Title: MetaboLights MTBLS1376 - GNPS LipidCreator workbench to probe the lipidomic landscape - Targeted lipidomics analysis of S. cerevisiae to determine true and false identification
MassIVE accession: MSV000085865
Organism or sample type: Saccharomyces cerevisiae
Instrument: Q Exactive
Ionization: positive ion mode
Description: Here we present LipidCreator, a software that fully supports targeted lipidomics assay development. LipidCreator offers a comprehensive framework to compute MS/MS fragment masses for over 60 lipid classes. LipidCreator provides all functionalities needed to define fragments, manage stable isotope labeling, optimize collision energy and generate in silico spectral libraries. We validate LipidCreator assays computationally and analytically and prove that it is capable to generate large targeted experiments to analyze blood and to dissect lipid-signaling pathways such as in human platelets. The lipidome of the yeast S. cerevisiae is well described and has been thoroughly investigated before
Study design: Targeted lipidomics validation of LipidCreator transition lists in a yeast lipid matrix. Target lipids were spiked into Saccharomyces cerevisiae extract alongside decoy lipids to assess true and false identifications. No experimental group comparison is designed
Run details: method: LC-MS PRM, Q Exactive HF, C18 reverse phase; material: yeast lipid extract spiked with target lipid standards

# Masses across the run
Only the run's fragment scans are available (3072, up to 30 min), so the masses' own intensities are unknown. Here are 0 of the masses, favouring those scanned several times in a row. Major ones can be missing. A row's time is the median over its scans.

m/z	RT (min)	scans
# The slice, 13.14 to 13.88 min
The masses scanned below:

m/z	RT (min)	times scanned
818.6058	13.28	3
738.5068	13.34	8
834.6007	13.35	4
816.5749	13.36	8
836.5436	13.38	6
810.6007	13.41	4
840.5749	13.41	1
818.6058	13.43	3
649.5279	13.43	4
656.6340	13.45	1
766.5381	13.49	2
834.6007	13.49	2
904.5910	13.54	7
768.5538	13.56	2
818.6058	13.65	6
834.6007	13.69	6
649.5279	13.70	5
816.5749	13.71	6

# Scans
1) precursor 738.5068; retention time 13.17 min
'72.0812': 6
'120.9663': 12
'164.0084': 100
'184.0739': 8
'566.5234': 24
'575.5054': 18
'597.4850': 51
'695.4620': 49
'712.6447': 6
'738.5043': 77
Assigned product ions: 695.4620 C37H69NaO8P+, 164.0084 C2H8NNaO4P+. Composition C39H74NNaO8P+; not identified further. Class: Glycerophospholipids.

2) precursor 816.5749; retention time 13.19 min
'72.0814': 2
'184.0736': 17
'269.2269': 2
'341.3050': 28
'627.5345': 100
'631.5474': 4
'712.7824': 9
Assigned ions: 627.5345 C41H71O4+, 341.3050 C21H41O3+. PG 38:4, C44H79O10P, [M+NH4]+; phosphatidylglycerol (or its isomer BMP) by its class-specific fragments. Sum composition; the individual chains are not resolved.

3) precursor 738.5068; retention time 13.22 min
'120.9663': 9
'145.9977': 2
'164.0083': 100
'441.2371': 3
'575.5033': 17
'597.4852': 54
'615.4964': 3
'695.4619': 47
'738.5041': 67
C39H74NNaO8P+; most likely C39H74NO8P as [M+Na]+. No structure assigned. Class: Glycerophospholipids.

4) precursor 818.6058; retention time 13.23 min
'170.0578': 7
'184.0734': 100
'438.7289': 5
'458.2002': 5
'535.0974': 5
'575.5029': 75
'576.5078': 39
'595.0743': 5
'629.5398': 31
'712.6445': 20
Assigned ions: 575.5029 C37H67O4+, 170.0578 C4H13NO4P+. Level 3: PC O-40:7 | C48H84NO7P | [M+H]+. Only the total of carbons and double bonds is known.

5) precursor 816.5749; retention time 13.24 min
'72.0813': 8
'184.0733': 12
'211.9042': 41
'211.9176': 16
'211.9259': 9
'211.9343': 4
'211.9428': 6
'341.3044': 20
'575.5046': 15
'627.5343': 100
Assigned ions: 627.5343 C41H71O4+, 575.5046 C37H67O4+, 341.3044 C21H41O3+. Fragments are those of a phosphatidylglycerol (or its isomer BMP). Mass fits PG 38:4, C44H79O10P, as [M+NH4]+.

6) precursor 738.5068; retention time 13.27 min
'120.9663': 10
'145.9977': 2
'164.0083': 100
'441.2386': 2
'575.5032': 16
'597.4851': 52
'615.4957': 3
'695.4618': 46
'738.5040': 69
C39H74NNaO8P+; most likely C39H74NO8P as [M+Na]+. No structure assigned. Class: Glycerophospholipids.

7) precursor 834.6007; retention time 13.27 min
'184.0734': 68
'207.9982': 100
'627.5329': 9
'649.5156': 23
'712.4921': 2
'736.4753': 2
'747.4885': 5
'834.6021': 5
PC 40:6, C48H84NO8P, [M+H]+; phosphatidylcholine by its class-specific fragments. Sum composition; the individual chains are not resolved.

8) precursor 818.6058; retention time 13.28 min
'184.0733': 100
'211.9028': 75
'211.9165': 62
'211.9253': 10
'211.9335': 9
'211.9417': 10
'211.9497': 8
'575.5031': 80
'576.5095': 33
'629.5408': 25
Level 3: PC O-40:7 | C48H84NO7P | [M+H]+.

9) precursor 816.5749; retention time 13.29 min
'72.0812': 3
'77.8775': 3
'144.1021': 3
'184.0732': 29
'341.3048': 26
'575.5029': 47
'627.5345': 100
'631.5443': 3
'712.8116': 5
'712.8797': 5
Fragment formulas: 627.5345 C41H71O4+, 575.5029 C37H67O4+, 341.3048 C21H41O3+. PG 38:4, C44H79O10P, [M+NH4]+; phosphatidylglycerol (or its isomer BMP) by its class-specific fragments.

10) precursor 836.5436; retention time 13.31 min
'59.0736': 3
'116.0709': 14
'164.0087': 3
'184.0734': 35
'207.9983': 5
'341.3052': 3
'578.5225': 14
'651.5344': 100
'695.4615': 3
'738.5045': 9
phosphatidylserine; PS 40:6; C46H78NO10P; [M+H]+.

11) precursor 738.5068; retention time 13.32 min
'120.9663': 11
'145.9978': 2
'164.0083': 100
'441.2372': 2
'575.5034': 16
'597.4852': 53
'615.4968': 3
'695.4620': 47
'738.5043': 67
Fragment formulas: 695.4620 C37H69NaO8P+, 575.5034 C37H67O4+, 164.0083 C2H8NNaO4P+. C39H74NNaO8P+; most likely C39H74NO8P as [M+Na]+. No structure assigned. Class: Glycerophospholipids.

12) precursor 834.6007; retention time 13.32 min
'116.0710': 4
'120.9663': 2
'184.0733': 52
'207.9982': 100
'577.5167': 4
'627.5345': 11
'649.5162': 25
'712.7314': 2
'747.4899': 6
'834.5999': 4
Assigned ions: 649.5162 C36H74O7P+, 627.5345 C41H71O4+, 116.0710 C5H10NO2+. PC 40:6, C48H84NO8P, [M+H]+; phosphatidylcholine by its class-specific fragments. Only the total of carbons and double bonds is known.

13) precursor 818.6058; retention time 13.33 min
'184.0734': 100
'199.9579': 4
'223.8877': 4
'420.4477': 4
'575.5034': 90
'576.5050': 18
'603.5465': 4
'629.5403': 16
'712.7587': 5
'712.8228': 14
Peaks explained: 603.5465 C36H76O4P+, 575.5034 C37H67O4+. Lipid: PC O-40:7 (C48H84NO7P, [M+H]+).

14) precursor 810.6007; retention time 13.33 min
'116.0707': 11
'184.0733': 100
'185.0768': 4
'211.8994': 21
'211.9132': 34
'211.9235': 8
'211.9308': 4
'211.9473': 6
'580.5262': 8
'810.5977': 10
phosphatidylcholine; PC 38:4; C46H84NO8P; [M+H]+. Sum composition; the individual chains are not resolved.

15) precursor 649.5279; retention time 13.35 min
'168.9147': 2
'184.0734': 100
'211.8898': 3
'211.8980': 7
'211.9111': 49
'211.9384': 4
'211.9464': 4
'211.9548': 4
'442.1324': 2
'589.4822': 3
SM 30:0;O2, C35H73N2O6P, [M+H]+; sphingomyelin by its class-specific fragments.

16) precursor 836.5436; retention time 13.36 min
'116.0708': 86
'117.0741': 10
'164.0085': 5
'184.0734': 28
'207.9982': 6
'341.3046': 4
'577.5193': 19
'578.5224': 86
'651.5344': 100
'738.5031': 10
Assigned ions: 577.5193 C37H69O4+, 341.3046 C21H41O3+, 116.0708 C5H10NO2+. Fragments are those of a phosphatidylserine. Mass fits PS 40:6, C46H78NO10P, as [M+H]+.

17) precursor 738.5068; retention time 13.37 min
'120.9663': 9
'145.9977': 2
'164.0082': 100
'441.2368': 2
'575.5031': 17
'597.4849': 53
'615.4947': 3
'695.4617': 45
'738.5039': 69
Peaks explained: 695.4617 C37H69NaO8P+, 164.0082 C2H8NNaO4P+. C39H74NNaO8P+; most likely C39H74NO8P as [M+Na]+. No structure assigned. Class: Glycerophospholipids.

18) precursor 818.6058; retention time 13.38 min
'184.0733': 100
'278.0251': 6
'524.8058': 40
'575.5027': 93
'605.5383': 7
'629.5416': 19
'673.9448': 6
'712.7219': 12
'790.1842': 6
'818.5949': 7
[M+H]+ of PC O-40:7, C48H84NO7P (rule-based lipid annotation).

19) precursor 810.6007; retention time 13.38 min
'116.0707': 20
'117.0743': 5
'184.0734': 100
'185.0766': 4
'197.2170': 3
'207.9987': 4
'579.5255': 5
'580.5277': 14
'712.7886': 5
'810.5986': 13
PC 38:4, C46H84NO8P, [M+H]+; phosphatidylcholine by its class-specific fragments.

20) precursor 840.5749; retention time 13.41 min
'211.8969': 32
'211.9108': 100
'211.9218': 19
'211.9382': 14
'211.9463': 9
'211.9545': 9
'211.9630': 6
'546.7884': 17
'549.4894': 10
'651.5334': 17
Ion formula probably C46H83NO10P+. Much of the strong signal is not assigned to this ion.

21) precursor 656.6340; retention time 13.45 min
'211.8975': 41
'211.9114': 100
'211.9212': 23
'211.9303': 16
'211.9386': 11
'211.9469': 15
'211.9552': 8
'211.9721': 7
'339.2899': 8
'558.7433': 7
Likely inorganic or metal-containing ion.

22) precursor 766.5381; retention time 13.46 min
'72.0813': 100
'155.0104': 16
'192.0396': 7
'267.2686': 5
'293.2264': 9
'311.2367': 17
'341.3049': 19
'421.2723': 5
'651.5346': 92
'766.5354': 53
Peaks explained: 341.3049 C21H41O3+, 311.2367 C22H31O+, 293.2264 C22H29+, 155.0104 C3H8O5P+. Ion formula probably C43H77NO8P+. Class: Glycerophospholipids.

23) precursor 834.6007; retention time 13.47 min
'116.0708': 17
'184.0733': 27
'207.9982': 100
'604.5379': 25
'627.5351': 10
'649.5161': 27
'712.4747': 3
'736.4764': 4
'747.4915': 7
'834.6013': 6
Assigned ions: 649.5161 C36H74O7P+, 116.0708 C5H10NO2+. Ion formula probably C48H85NO8P+.

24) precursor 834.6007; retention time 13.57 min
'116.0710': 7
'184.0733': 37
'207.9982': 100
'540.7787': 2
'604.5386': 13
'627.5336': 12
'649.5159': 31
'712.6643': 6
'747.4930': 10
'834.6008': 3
Peaks explained: 649.5159 C36H74O7P+, 627.5336 C41H71O4+, 116.0710 C5H10NO2+. Ion formula probably C48H85NO8P+.

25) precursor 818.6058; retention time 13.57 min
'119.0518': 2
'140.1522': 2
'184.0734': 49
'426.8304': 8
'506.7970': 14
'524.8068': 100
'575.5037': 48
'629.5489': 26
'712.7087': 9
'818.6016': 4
Ion formula probably C48H85NO7P+.

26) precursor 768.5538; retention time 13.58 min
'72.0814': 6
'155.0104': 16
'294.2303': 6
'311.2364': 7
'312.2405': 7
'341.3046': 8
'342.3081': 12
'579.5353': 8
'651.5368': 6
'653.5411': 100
Composition C43H79NO8P+; not identified further. This scan alone may not settle the call.

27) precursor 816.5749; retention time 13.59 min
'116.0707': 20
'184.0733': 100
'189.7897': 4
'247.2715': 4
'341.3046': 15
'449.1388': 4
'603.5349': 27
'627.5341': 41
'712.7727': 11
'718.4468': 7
Fragments: 627.5341 C41H71O4+, 603.5349 C39H71O4+, 341.3046 C21H41O3+, 116.0707 C5H10NO2+. Ion formula probably C44H83NO10P+.

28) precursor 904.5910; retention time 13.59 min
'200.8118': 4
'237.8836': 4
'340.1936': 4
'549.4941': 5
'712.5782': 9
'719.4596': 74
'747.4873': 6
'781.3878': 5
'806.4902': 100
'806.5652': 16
Ion formula probably C47H87NO13P+.

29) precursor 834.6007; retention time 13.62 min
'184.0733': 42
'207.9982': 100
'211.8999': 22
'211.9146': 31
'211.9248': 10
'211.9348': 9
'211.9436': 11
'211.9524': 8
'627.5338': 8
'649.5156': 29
Composition C48H85NO8P+; not identified further. This scan alone may not settle the call.

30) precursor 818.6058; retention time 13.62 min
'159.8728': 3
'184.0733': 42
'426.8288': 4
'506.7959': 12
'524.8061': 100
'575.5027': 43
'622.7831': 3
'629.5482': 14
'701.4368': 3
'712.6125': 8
Ion formula probably C48H85NO7P+. Much of the strong signal is not assigned to this ion.

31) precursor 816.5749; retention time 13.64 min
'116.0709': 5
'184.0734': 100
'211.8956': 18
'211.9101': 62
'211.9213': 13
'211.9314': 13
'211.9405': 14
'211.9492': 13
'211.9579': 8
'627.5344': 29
Fragment formulas: 627.5344 C41H71O4+, 116.0709 C5H10NO2+. A weak lead: PS 38:2, C44H82NO10P, [M+H]+. Much of the strong signal is not assigned to this ion.

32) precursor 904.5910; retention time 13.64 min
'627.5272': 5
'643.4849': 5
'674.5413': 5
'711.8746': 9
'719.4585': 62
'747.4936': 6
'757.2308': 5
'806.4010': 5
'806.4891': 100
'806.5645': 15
Ion formula probably C47H87NO13P+.

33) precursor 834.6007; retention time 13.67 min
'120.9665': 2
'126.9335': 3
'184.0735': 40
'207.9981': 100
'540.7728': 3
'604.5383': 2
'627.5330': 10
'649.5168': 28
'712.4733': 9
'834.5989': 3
Composition C48H85NO8P+; not identified further. This scan alone may not settle the call. Much of the strong signal is not assigned to this ion.

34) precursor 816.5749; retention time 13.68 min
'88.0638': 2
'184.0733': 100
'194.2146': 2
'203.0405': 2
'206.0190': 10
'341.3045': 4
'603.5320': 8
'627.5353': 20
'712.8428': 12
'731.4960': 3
Probably PS 38:2, C44H82NO10P, as [M+H]+.

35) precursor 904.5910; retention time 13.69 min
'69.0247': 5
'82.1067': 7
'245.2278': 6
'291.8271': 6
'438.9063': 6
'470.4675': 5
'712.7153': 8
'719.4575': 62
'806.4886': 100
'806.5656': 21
Ion formula probably C47H87NO13P+.

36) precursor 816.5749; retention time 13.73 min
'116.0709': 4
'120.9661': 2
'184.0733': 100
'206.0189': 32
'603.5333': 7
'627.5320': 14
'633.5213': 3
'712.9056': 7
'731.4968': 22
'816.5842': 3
Probably PS 38:2, C44H82NO10P, as [M+H]+.

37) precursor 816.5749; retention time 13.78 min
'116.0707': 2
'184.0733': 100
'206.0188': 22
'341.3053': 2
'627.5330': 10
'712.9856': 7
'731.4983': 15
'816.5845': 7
Probably PS 38:2, C44H82NO10P, as [M+H]+.

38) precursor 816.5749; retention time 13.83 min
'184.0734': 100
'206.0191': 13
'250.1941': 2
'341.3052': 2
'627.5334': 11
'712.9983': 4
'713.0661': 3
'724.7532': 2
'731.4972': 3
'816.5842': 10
Probably PS 38:2, C44H82NO10P, as [M+H]+.

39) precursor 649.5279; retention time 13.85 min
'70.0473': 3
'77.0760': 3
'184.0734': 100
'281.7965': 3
Probably SM 30:0;O2, C35H73N2O6P, as [M+H]+.

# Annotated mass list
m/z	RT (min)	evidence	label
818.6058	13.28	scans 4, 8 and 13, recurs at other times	PC O-40:7, C48H84NO7P [M+H]+ (perhaps background, or a peak's tail)
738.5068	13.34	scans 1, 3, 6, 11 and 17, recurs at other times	probably C39H74NO8P [M+Na]+ (perhaps background, or a peak's tail)
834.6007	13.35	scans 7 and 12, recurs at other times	PC 40:6, C48H84NO8P [M+H]+ (perhaps background, or a peak's tail)
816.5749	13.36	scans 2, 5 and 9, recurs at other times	PG 38:4 or its isomer BMP, C44H79O10P [M+NH4]+ (perhaps background, or a peak's tail)
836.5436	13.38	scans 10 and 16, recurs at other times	PS 40:6, C46H78NO10P [M+H]+ (perhaps background, or a peak's tail)
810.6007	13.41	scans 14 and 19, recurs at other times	PC 38:4, C46H84NO8P [M+H]+ (perhaps background, or a peak's tail)
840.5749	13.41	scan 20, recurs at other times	tentatively C46H83NO10P+ (the spectrum may be mixed) (perhaps background, or a peak's tail)
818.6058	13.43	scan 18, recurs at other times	PC O-40:7, C48H84NO7P [M+H]+ (perhaps background, or a peak's tail)
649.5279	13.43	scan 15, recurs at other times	SM 30:0;O2, C35H73N2O6P [M+H]+ (perhaps background, or a peak's tail)
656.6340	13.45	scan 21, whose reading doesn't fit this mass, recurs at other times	unassigned (perhaps background, or a peak's tail)
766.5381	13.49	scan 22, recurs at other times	tentatively C43H77NO8P+ (perhaps background, or a peak's tail)
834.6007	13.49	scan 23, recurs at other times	tentatively C48H85NO8P+ (perhaps background, or a peak's tail)
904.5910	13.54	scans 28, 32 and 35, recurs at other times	tentatively C47H87NO13P+ (perhaps background, or a peak's tail)
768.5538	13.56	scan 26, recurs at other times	probably C43H79NO8P+ (perhaps background, or a peak's tail)
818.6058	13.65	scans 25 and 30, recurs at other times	tentatively C48H85NO7P+ (perhaps background, or a peak's tail)
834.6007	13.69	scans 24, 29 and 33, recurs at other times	tentatively C48H85NO8P+ (perhaps background, or a peak's tail)
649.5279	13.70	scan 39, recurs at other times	likely SM 30:0;O2, C35H73N2O6P [M+H]+ (perhaps background, or a peak's tail)
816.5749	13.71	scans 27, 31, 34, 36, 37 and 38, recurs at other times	likely PS 38:2, C44H82NO10P [M+H]+ (perhaps background, or a peak's tail)